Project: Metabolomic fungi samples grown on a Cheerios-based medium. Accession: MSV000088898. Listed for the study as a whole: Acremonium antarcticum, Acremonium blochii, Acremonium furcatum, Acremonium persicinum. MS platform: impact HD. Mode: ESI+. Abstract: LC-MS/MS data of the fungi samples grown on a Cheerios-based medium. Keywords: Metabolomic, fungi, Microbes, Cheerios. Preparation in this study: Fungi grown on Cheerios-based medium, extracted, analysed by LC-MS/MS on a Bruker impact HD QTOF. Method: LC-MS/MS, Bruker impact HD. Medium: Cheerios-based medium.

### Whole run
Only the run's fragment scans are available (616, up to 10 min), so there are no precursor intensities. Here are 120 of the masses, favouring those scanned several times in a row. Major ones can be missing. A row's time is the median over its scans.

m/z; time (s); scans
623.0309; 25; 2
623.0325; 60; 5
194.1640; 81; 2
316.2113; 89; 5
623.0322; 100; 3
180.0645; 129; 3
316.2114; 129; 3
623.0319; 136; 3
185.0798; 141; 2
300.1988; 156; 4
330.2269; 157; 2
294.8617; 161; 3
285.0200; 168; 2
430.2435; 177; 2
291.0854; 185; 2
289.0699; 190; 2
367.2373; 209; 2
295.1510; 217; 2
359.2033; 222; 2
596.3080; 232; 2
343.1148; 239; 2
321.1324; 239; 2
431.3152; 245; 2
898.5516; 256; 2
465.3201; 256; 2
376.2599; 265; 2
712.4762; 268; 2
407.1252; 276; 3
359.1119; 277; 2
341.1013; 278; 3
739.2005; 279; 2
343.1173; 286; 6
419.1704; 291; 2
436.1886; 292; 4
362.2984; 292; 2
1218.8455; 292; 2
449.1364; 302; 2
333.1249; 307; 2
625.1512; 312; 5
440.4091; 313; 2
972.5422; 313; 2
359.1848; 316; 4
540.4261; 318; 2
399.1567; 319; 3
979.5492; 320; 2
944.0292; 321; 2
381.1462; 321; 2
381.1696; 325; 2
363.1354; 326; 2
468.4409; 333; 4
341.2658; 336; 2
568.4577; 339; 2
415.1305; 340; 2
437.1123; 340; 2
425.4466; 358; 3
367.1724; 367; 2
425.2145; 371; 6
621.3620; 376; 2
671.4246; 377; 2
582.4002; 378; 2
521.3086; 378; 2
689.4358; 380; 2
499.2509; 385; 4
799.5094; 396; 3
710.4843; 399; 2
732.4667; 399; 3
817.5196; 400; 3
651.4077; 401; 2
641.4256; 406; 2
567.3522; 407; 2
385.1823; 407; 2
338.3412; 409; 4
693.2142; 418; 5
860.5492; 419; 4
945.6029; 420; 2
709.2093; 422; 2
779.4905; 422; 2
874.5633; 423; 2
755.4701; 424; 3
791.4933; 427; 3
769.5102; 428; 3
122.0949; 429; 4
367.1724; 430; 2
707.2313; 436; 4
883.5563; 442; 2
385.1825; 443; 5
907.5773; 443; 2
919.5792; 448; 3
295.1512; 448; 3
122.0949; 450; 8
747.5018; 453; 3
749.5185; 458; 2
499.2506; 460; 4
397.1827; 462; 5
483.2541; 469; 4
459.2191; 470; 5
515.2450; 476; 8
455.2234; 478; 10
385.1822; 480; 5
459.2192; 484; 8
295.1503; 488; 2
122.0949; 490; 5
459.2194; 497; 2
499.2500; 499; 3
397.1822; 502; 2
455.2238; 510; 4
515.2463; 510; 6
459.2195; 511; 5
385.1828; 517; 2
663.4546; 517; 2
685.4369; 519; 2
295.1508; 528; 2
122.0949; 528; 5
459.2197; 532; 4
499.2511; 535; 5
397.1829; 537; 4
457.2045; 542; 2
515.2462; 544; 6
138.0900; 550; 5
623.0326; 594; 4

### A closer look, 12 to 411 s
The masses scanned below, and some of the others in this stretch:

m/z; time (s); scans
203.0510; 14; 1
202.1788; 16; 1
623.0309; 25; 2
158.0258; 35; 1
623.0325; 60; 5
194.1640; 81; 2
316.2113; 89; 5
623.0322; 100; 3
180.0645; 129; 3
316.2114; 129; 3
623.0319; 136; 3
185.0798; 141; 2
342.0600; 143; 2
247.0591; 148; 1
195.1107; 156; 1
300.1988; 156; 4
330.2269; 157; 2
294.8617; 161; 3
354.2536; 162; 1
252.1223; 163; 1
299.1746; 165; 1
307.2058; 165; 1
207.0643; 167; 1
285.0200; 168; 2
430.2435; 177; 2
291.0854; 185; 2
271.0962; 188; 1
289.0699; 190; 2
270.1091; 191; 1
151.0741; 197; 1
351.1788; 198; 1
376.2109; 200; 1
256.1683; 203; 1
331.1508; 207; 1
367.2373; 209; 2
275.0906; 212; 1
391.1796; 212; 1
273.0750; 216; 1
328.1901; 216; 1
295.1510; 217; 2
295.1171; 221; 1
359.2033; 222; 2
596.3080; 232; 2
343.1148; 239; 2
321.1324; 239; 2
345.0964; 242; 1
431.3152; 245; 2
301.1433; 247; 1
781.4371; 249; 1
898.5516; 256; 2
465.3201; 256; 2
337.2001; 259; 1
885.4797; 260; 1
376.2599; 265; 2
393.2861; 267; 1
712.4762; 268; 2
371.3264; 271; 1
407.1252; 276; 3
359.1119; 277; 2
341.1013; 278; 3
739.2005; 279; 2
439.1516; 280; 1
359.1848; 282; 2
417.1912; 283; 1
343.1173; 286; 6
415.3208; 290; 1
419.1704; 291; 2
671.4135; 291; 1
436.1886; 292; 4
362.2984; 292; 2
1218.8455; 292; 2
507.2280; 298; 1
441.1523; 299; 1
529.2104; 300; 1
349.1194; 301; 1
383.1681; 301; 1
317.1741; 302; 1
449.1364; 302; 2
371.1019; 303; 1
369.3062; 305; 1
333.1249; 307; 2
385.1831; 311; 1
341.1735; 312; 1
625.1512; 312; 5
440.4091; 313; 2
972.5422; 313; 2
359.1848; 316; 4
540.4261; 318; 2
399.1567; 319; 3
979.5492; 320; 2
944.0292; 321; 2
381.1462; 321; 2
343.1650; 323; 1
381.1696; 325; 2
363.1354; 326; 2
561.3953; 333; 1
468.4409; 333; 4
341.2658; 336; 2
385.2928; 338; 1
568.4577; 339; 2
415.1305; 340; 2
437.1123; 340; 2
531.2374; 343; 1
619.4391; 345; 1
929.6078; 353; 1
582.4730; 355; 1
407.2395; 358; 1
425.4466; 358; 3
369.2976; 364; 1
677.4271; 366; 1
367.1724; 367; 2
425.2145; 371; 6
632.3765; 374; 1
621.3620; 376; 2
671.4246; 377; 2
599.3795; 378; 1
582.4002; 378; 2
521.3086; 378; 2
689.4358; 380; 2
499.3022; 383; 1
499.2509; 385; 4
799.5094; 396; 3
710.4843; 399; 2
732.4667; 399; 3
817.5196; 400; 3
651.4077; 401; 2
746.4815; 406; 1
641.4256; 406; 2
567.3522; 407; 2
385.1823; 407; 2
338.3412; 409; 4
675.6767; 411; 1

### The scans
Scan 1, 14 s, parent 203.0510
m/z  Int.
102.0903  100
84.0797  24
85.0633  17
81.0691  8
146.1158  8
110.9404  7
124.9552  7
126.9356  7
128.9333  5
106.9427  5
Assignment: Unknown.

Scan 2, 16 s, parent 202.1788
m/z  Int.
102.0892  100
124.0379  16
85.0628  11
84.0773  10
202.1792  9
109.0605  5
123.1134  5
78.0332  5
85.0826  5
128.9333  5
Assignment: Best ion formula, uncertain: C11H24NO2+. A better scan would help confirm this. Some main peaks are unassigned, so the spectrum may be mixed.

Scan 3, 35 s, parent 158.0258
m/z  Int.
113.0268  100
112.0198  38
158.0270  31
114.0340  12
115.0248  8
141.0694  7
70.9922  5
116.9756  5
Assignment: Neutral losses: CO2 to 114.0340, CH2O2 to 112.0198.

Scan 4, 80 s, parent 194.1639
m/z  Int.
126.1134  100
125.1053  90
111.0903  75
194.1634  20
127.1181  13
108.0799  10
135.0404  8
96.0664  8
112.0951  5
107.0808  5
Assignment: By mass alone: 111.0903 C6H11N2+, 108.0799 C7H10N+.

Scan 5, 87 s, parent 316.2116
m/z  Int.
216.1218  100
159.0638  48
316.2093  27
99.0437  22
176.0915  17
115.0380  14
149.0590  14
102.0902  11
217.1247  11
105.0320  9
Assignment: [M+H]+ of C16H29NO5; best candidate, uncertain: COC(=O)CCC(=O)OCCN1C(C)(C)CC(O)CC1(C)C. (p = 0.53).
Peak assignments: 316.2093: precursor | 216.1218: C10H18NO4+ (loss of C6H12O) | 159.0638: C7H11O4+ (loss of C9H19NO) | 149.0590: C9H9O2+ | 115.0380: C5H7O3+ | 105.0320: C7H5O+ | 102.0902: C5H12NO+ | 99.0437: C5H7O2+
Structure candidates for C16H29NO5 [M+H]+, most likely first: 53% COC(=O)CCC(=O)OCCN1C(C)(C)CC(O)CC1(C)C | 6% C=C(CC(=O)OC)OOCCN1C(C)(C)CC(O)CC1(C)C | 3% COC(=O)CCC(=O)OCCN1C(C)(C)CCC(O)C1(C)C | 38% something else

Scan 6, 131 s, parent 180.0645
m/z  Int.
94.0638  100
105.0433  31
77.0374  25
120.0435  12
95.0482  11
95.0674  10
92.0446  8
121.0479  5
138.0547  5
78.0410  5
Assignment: Likely 4-Acetamidobenzoic acid, CC(=O)Nc1ccc(C(=O)O)cc1 (C9H9NO3, [M+H]+). (p = 0.81). Class: Benzene and substituted derivatives.
Peak assignments: 120.0435: C7H6NO+ (loss of C2H4O2) | 95.0482: C6H7O+ (loss of C3H3NO2) | 94.0638: C6H8N+ (loss of C3H2O3) | 77.0374: C6H5+ phenyl
Structure candidates for C9H9NO3 [M+H]+, most likely first: 81% 4-Acetamidobenzoic acid, CC(=O)Nc1ccc(C(=O)O)cc1 | 19% something else

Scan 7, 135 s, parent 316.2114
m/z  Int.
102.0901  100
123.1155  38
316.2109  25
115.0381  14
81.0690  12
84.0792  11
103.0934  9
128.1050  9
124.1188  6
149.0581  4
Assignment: Likely formula C16H29NO5 ([M+H]+, ion C16H30NO5+). (p = 0.90).
Peak assignments: 316.2109: precursor | 149.0581: C9H9O2+ | 128.1050: C7H14NO+ (loss of C9H16O4) | 123.1155: C9H15+ (loss of C7H15NO5) | 115.0381: C5H7O3+ | 102.0901: C5H12NO+ | 84.0792: C5H10N+ | 81.0690: C6H9+
Structure candidates for C16H29NO5 [M+H]+, most likely first: 11% COC(=O)CCC(=O)OCCN1C(C)(C)CC(O)CC1(C)C | 3% CC1(C)CC(OC(=O)CCCC(=O)O)CC(C)(C)N1CCO (in silico) | 3% COC(=O)CCC(=O)OC1CC(C)(C)N(CCO)C(C)(C)C1 (in silico) | 83% something else

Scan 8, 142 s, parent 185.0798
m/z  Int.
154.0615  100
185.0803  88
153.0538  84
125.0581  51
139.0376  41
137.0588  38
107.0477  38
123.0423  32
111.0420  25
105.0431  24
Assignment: Composition C9H13O4+; not identified further. (p = 0.95).
Peak assignments: 185.0803: precursor | 154.0615: C8H10O3+• | 153.0538: C8H9O3+ (loss of CH4O) | 139.0376: C7H7O3+ (loss of C2H6O) | 137.0588: C8H9O2+ (loss of CH4O2) | 125.0581: C7H9O2+ (loss of C2H4O2) | 111.0420: C6H7O2+ (loss of C3H6O2) | 107.0477: C7H7O+ (loss of C2H6O3)

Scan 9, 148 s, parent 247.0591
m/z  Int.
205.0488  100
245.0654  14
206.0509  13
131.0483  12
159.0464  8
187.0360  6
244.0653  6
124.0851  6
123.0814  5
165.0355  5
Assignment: [M+H]+ of C13H10O5; best candidate, uncertain: CC(=O)CC1C(=O)C(=O)c2c(O)cccc2C1=O.

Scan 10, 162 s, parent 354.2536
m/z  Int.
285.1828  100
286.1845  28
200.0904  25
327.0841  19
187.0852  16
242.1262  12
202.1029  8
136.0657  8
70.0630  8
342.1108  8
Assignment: No confident match or formula.

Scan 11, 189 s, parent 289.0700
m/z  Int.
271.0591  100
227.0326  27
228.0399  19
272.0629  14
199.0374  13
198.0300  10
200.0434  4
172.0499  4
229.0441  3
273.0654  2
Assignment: Likely formula C15H12O6 ([M+H]+, ion C15H13O6+).

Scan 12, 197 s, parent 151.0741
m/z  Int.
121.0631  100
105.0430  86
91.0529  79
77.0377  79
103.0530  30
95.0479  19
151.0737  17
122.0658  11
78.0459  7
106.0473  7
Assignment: Neutral losses: CH2O to 121.0631, C2H4O2 to 91.0529. By mass alone: 105.0430 C6H5N2+, 103.0530 C8H7+, 95.0479 C6H7O+, 91.0529 C7H7+, 77.0377 C6H5+.

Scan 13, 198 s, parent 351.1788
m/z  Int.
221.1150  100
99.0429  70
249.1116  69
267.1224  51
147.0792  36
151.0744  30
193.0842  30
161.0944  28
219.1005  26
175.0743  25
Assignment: Best ion formula, uncertain: C19H27O6+. (p = 0.57).
Peak assignments: 221.1150: C13H17O3+ (loss of C6H10O3) | 193.0842: C11H13O3+ (loss of C8H14O3) | 175.0743: C11H11O2+ (loss of C8H16O4) | 161.0944: C11H13O+ (loss of C8H14O5) | 151.0744: C9H11O2+ | 147.0792: C10H11O+ | 99.0429: C5H7O2+

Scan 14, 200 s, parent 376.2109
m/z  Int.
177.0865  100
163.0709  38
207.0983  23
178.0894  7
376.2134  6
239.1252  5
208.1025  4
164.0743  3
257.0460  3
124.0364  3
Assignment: Best ion formula, uncertain: C21H30NO5+. This ion alone may not settle the call. Some main peaks are unassigned, so the spectrum may be mixed.

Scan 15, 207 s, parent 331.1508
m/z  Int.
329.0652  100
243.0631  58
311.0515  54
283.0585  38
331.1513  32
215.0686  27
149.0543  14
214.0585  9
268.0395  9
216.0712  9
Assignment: Unassigned.

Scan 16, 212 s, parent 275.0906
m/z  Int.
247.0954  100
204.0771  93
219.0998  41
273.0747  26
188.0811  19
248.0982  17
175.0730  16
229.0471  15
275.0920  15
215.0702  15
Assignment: Best ion formula, uncertain: C15H15O5+. (p = 0.85).
Peak assignments: 275.0920: precursor | 229.0471: C13H9O4+ (loss of C2H6O) | 219.0998: C13H15O3+ (loss of C2O2) | 204.0771: C12H12O3+• | 188.0811: C12H12O2+• | 175.0730: C11H11O2+ (loss of C4H4O3)

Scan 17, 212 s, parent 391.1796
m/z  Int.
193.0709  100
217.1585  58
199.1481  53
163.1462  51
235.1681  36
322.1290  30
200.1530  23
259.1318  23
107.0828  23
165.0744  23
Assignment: By mass alone: 165.0744 C6H13O5+, 163.1462 C12H19+.

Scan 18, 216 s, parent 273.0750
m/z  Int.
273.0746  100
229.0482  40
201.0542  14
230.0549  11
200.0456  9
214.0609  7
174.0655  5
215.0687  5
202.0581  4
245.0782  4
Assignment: Likely formula C15H12O5 ([M+H]+, ion C15H13O5+). (p = 0.98).
Peak assignments: 273.0746: precursor | 245.0782: C14H13O4+ (loss of CO) | 230.0549: C13H10O4+• | 229.0482: C13H9O4+ (loss of C2H4O) | 215.0687: C13H11O3+ (loss of C2H2O2) | 214.0609: C13H10O3+• | 200.0456: C12H8O3+• | 174.0655: C11H10O2+•
Structure candidates for C15H12O5 [M+H]+, most likely first: 15% alternariol monomethyl ether, COc1cc(O)c2c(=O)oc3cc(O)cc(C)c3c2c1 | 85% something else

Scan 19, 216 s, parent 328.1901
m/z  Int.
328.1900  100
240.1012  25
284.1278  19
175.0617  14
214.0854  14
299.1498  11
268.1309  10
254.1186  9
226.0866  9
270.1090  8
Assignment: Not annotated.

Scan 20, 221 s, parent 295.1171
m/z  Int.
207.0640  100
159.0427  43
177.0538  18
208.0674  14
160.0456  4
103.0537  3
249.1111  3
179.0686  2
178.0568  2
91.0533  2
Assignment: Likely formula C15H18O6 ([M+H]+, ion C15H19O6+). (p = 0.98). Class: Isocoumarans.
Peak assignments: 207.0640: C11H11O4+ (loss of C4H8O2) | 177.0538: C10H9O3+ (loss of C5H10O3) | 159.0427: C10H7O2+ (loss of C5H12O4)
Structure candidates for C15H18O6 [M+H]+, most likely first: 50% COc1c(C)c2c(c(O)c1CCC(C)C(=O)O)C(=O)OC2 | 50% something else

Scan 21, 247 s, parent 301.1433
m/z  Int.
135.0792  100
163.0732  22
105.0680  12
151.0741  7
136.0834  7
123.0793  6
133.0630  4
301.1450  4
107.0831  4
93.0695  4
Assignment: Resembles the [M]+ spectrum of methscopolamine (C[N+]1(C)C2CC(OC(=O)C(CO)c3ccccc3)CC1C1OC12, m/z 318.1700); the precursor differs by -H3N. Ion formula C18H21O4+. The link is tentative.
Peak assignments: 151.0741: C9H11O2+ (loss of C9H10O2) | 135.0792: C9H11O+ (loss of C9H10O3) | 105.0680: C8H9+ (loss of C10H12O4) | 93.0695: C7H9+

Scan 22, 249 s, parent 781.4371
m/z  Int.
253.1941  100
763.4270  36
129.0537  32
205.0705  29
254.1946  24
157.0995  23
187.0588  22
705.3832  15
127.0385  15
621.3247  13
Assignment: By mass alone: 157.0995 C12H13+, 129.0537 C6H9O3+.

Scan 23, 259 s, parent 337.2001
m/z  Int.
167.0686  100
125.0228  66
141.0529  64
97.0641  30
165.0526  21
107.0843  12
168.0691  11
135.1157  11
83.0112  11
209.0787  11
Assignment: [M+H]+ of C19H28O5; best candidate, uncertain: CCC(C)C=C(C)CCC(=O)CC(O)Cc1cc(O)c(C)c(=O)o1. (p = 0.65).
Peak assignments: 167.0686: C9H11O3+ (loss of C10H18O2) | 165.0526: C9H9O3+ (loss of C10H20O2) | 141.0529: C7H9O3+ (loss of C12H20O2) | 135.1157: C10H15+ | 125.0228: C6H5O3+ | 107.0843: C8H11+ | 97.0641: C6H9O+ | 83.0112: C4H3O2+
Structure candidates for C19H28O5 [M+H]+, most likely first: 65% CCC(C)C=C(C)CCC(=O)CC(O)Cc1cc(O)c(C)c(=O)o1 | 35% something else

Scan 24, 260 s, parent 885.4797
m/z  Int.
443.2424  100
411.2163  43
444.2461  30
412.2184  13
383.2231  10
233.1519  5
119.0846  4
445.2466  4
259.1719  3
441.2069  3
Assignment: Composition C52H69O12+; not identified further.

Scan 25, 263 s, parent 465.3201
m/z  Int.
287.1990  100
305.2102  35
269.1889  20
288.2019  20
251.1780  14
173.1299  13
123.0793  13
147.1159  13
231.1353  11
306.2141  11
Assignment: Best ion formula, uncertain: C27H45O6+. This ion alone may not settle the call. (p = 0.86).
Peak assignments: 287.1990: C19H27O2+ (loss of C8H18O4) | 251.1780: C19H23+ | 231.1353: C15H19O2+ | 173.1299: C13H17+ | 147.1159: C11H15+ | 123.0793: C8H11O+

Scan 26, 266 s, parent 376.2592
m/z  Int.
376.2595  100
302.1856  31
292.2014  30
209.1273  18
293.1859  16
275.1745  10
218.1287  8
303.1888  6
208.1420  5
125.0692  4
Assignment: Candidate ion formulas, none certain: C21H34N3O3+, score 0.86. Top candidate: [M+H]+ of C21H33N3O3. If C21H34N3O3+: peaks explained: 209.1273 C11H17N2O2+, 208.1420 C11H18N3O+, 125.0692 C6H9N2O+.

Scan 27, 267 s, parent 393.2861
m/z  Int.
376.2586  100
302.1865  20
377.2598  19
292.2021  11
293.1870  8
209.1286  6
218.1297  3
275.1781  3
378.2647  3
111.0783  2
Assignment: Best ion formula, uncertain: C21H37N4O3+. This ion alone may not settle the call.

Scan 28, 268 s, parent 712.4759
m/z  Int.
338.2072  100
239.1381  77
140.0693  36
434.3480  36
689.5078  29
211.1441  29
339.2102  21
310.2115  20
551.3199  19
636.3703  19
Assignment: By mass alone: 140.0693 C7H10NO2+.

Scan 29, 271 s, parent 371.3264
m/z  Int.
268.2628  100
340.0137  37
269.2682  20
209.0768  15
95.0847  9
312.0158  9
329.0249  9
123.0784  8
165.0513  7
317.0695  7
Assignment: Best ion formula, uncertain: C21H43N2O3+.

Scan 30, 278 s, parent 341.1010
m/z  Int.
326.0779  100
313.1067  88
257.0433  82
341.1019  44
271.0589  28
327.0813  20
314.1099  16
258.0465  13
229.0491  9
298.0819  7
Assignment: Best ion formula, uncertain: C19H17O6+. This ion alone may not settle the call.

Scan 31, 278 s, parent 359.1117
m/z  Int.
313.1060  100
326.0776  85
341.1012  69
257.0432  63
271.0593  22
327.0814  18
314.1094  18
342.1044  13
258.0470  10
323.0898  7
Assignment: Best ion formula, uncertain: C19H19O7+. This ion alone may not settle the call.

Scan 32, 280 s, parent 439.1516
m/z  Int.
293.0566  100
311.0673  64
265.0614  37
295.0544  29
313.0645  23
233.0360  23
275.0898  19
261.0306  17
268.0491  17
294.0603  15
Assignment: Best ion formula, uncertain: C26H24NaO5+. This ion alone may not settle the call. (p = 0.56).
Peak assignments: 311.0673: C21H11O3+ | 295.0544: C15H12NaO5+ (loss of C11H12) | 275.0898: C15H15O5+ (loss of C11H9Na)

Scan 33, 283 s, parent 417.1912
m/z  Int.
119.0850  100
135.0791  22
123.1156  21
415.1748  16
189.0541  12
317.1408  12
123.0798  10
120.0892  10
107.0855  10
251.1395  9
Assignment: Best ion formula, uncertain: C23H29O7+. (p = 0.54).
Peak assignments: 135.0791: C9H11O+ | 123.1156: C9H15+ | 123.0798: C8H11O+ | 119.0850: C9H11+

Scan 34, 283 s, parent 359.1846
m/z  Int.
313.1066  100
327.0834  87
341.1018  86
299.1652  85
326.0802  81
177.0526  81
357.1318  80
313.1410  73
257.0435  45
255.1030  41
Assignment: Best ion formula, uncertain: C21H27O5+. Some main peaks are unassigned, so the spectrum may be mixed.

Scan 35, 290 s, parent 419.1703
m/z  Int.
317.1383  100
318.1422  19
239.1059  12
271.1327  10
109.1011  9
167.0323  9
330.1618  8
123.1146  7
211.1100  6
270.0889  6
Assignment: Best ion formula, uncertain: C22H27O8+. A better scan would help confirm this.

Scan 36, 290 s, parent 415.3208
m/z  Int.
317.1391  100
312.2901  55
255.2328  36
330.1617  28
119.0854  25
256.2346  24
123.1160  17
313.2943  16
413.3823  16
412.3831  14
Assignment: By mass alone: 123.1160 C9H15+.

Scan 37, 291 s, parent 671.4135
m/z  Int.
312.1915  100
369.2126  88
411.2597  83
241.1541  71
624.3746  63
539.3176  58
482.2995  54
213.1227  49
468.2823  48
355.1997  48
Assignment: No annotation.

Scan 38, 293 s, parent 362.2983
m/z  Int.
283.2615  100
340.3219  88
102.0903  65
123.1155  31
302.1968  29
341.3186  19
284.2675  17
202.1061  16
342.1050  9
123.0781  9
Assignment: By mass alone: 123.1155 C9H15+, 102.0903 C5H12NO+.

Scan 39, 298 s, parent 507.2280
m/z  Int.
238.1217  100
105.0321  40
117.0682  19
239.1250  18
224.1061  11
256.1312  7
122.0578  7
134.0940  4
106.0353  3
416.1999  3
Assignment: Neutral formula C32H30N2O4 ([M+H]+); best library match Asperphenamate, SMILES c1ccccc1CC(COC(=O)C(Cc1ccccc1)NC(=O)c1ccccc1)NC(=O)c1ccccc1.
Peak assignments: 256.1312: C16H18NO2+ | 117.0682: C9H9+ | 105.0321: C7H5O+ benzoyl

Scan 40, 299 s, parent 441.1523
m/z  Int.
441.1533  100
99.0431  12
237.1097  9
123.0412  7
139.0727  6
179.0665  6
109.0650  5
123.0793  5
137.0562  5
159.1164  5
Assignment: By mass alone: 123.0793 C8H11O+, 99.0431 C5H7O2+.

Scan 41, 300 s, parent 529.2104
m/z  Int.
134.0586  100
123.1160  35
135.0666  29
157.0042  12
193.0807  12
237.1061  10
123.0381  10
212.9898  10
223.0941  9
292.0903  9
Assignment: Comes out with scan 39, and together they fit one molecule, C32H30N2O4, as [M+H]+ there and [M+Na]+ here. Likely Asperphenamate, O=C(NC(COC(=O)C(Cc1ccccc1)NC(=O)c1ccccc1)Cc1ccccc1)c1ccccc1 (C32H30N2O4, [M+Na]+). A better scan would help confirm this. (p = 0.77).
Peak assignments: 223.0941: C12H15O4+ | 193.0807: C9H14NaO3+ | 135.0666: C8H9NO+• | 134.0586: C8H8NO+ | 123.1160: C9H15+
Structure candidates for C32H30N2O4 [M+Na]+, most likely first: 77% Asperphenamate, O=C(NC(COC(=O)C(Cc1ccccc1)NC(=O)c1ccccc1)Cc1ccccc1)c1ccccc1 | 23% something else

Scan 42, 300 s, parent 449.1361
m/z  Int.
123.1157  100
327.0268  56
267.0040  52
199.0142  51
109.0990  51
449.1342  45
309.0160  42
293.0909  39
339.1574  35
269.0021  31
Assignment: By mass alone: 123.1157 C9H15+.

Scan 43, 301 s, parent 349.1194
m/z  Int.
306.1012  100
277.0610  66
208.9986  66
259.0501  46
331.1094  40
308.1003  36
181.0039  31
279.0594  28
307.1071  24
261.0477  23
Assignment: No confident match or formula.

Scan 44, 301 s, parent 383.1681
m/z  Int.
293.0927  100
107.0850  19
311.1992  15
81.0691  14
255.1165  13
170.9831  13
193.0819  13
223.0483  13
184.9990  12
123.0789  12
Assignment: By mass alone: 107.0850 C8H11+, 81.0691 C6H9+.

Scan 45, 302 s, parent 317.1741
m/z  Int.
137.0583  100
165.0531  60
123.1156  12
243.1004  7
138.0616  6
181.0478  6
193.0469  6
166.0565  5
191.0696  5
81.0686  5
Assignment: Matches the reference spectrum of 6-[(3E,5E,7S)-5,7-dimethyl-2-oxonona-3,5-dienyl]-2,4-dihydroxy-3-methylbenzaldehyde. Formula C19H24O4, ion [M+H]+, structure CCC(C)C=C(C)C=CC(=O)Cc1cc(O)c(C)c(O)c1C=O. The isomer CCC(C)=CC(C)=CCC(=O)Cc1cc(O)c(C)c(O)c1C=O fits about as well.
Peak assignments: 193.0469: C10H9O4+ (loss of C9H16) | 181.0478: C9H9O4+ (loss of C10H16) | 165.0531: C9H9O3+ (loss of C10H16O) | 137.0583: C8H9O2+ (loss of C11H16O2) | 123.1156: C9H15+ (loss of C10H10O4) | 81.0686: C6H9+

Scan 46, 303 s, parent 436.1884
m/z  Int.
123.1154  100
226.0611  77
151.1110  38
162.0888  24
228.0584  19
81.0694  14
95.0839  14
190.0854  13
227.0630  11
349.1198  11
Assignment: By mass alone: 123.1154 C9H15+, 81.0694 C6H9+.

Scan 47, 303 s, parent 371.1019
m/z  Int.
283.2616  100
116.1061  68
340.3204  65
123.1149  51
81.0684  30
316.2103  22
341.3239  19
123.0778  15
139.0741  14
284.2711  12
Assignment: By mass alone: 116.1061 C6H14NO+.

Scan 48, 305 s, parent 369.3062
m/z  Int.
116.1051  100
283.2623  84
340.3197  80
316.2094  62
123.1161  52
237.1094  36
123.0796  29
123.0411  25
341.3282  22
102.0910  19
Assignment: By mass alone: 123.1161 C9H15+, 123.0796 C8H11O+, 102.0910 C5H12NO+.

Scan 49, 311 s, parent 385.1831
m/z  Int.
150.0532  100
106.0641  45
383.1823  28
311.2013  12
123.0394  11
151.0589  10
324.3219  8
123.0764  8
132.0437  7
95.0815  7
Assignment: By mass alone: 106.0641 C7H8N+.

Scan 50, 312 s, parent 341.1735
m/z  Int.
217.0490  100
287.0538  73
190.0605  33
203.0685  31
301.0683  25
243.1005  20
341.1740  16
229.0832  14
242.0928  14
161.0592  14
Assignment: Likely formula C21H24O4 ([M+H]+, ion C21H25O4+).

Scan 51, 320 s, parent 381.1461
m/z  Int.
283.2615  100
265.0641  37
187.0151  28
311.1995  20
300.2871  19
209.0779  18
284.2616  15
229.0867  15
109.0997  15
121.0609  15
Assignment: By mass alone: 109.0997 C8H13+.

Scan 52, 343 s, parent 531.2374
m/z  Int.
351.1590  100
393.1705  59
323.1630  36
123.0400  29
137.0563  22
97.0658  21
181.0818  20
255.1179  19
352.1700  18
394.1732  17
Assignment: Unassigned.

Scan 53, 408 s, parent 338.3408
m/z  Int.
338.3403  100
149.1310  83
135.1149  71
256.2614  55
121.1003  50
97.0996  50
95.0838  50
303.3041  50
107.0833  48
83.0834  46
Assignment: Likely formula C22H43NO ([M+H]+, ion C22H44NO+). (p = 0.94).
Peak assignments: 338.3403: precursor | 256.2614: C16H34NO+ (loss of C6H10) | 149.1310: C11H17+ | 135.1149: C10H15+ | 121.1003: C9H13+ | 97.0996: C7H13+ | 95.0838: C7H11+

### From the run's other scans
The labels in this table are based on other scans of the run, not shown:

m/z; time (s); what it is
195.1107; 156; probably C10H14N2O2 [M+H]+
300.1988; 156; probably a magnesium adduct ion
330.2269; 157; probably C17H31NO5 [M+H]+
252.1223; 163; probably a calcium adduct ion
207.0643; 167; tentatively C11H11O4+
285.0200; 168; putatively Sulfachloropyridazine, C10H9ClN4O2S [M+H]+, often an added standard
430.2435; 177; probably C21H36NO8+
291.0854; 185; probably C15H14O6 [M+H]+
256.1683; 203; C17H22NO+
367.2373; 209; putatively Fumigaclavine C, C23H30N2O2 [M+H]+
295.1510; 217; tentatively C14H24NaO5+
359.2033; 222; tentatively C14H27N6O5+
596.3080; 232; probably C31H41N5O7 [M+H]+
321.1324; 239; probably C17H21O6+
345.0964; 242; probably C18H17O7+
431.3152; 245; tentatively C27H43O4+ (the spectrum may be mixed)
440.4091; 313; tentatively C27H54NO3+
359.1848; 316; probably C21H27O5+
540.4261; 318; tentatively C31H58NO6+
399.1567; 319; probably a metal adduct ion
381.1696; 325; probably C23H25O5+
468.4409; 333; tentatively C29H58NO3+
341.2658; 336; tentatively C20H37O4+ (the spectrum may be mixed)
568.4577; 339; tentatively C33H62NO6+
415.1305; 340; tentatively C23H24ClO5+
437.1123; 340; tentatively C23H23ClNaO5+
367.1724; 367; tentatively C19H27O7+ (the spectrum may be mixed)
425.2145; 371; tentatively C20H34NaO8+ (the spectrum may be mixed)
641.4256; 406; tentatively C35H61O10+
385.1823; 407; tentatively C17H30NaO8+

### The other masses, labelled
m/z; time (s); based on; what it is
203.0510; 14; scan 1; unknown
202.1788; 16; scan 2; tentatively C11H24NO2+ (the spectrum may be mixed)
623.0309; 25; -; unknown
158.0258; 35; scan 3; unknown
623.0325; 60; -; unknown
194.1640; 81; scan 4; unknown
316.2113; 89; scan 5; tentatively COC(=O)CCC(=O)OCCN1C(C)(C)CC(O)CC1(C)C, C16H29NO5 [M+H]+, usually a lab contaminant
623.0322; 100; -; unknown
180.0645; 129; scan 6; likely 4-Acetamidobenzoic acid, C9H9NO3 [M+H]+
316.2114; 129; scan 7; probably C16H29NO5 [M+H]+
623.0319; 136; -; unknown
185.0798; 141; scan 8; C9H13O4+
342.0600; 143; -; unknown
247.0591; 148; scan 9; tentatively CC(=O)CC1C(=O)C(=O)c2c(O)cccc2C1=O, C13H10O5 [M+H]+
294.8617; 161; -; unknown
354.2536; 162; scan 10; unknown
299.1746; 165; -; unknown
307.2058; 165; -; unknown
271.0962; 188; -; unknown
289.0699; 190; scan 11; probably C15H12O6 [M+H]+
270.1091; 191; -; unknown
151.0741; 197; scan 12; unknown
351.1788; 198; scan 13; tentatively C19H27O6+
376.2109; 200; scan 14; tentatively C21H30NO5+ (the spectrum may be mixed)
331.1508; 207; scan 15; unknown
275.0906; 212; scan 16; tentatively C15H15O5+
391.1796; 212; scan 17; unknown
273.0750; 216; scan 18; probably C15H12O5 [M+H]+
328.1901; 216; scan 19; unknown
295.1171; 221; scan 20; probably C15H18O6 [M+H]+
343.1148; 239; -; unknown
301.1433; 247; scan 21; C18H21O4+
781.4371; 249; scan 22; unknown
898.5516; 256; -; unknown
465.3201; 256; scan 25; tentatively C27H45O6+
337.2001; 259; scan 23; tentatively CCC(C)C=C(C)CCC(=O)CC(O)Cc1cc(O)c(C)c(=O)o1, C19H28O5 [M+H]+
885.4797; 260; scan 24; probably C52H69O12+
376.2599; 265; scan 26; unknown
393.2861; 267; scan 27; tentatively C21H37N4O3+
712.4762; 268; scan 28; unknown
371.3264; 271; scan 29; tentatively C21H43N2O3+
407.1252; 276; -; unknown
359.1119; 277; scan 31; tentatively C19H19O7+
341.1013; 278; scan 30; tentatively C19H17O6+
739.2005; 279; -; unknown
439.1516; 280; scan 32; tentatively C26H24NaO5+
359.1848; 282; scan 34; tentatively C21H27O5+ (the spectrum may be mixed)
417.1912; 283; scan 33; tentatively C23H29O7+
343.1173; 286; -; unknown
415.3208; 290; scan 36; unknown
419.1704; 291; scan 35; tentatively C22H27O8+
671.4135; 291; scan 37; unknown
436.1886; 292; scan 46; unknown
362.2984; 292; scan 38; unknown
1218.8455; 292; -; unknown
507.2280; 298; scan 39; putatively Asperphenamate, C32H30N2O4 [M+H]+
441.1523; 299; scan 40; unknown
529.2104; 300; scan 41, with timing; probably [M+Na]+ of the molecule that gives 507.2280 (putatively Asperphenamate)
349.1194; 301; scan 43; unknown
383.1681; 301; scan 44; unknown
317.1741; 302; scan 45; putatively 6-[(3E,5E,7S)-5,7-dimethyl-2-oxonona-3,5-dienyl]-2,4-dihydroxy-3-methylbenzaldehyde or an isomer, C19H24O4 [M+H]+
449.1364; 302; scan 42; unknown
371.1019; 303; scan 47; unknown
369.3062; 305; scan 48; unknown
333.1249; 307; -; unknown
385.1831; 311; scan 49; unknown
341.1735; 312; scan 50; probably C21H24O4 [M+H]+
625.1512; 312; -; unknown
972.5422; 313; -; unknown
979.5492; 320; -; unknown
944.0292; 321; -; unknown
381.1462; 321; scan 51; unknown
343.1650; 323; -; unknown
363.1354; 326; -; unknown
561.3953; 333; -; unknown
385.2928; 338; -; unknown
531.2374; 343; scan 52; unknown
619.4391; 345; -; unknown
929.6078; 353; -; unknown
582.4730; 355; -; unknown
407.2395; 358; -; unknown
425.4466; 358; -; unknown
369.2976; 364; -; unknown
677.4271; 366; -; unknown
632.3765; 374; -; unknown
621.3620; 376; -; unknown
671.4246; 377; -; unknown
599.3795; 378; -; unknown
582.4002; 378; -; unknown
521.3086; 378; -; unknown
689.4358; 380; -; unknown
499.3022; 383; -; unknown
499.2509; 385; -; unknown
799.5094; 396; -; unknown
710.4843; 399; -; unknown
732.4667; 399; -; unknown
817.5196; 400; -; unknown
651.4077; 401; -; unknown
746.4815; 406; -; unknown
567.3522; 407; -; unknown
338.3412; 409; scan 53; probably C22H43NO [M+H]+
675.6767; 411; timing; probably [2M+H]+ of the molecule that gives 338.3412 (C22H43NO)

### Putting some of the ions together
- At 298 s, 2 masses probably come from one molecule, putatively Asperphenamate (C32H30N2O4): 507.2280 [M+H]+ and 529.2104 [M+Na]+.
- At 409 s, 2 masses probably come from one molecule, C22H43NO: 338.3412 [M+H]+ and 675.6767 [2M+H]+.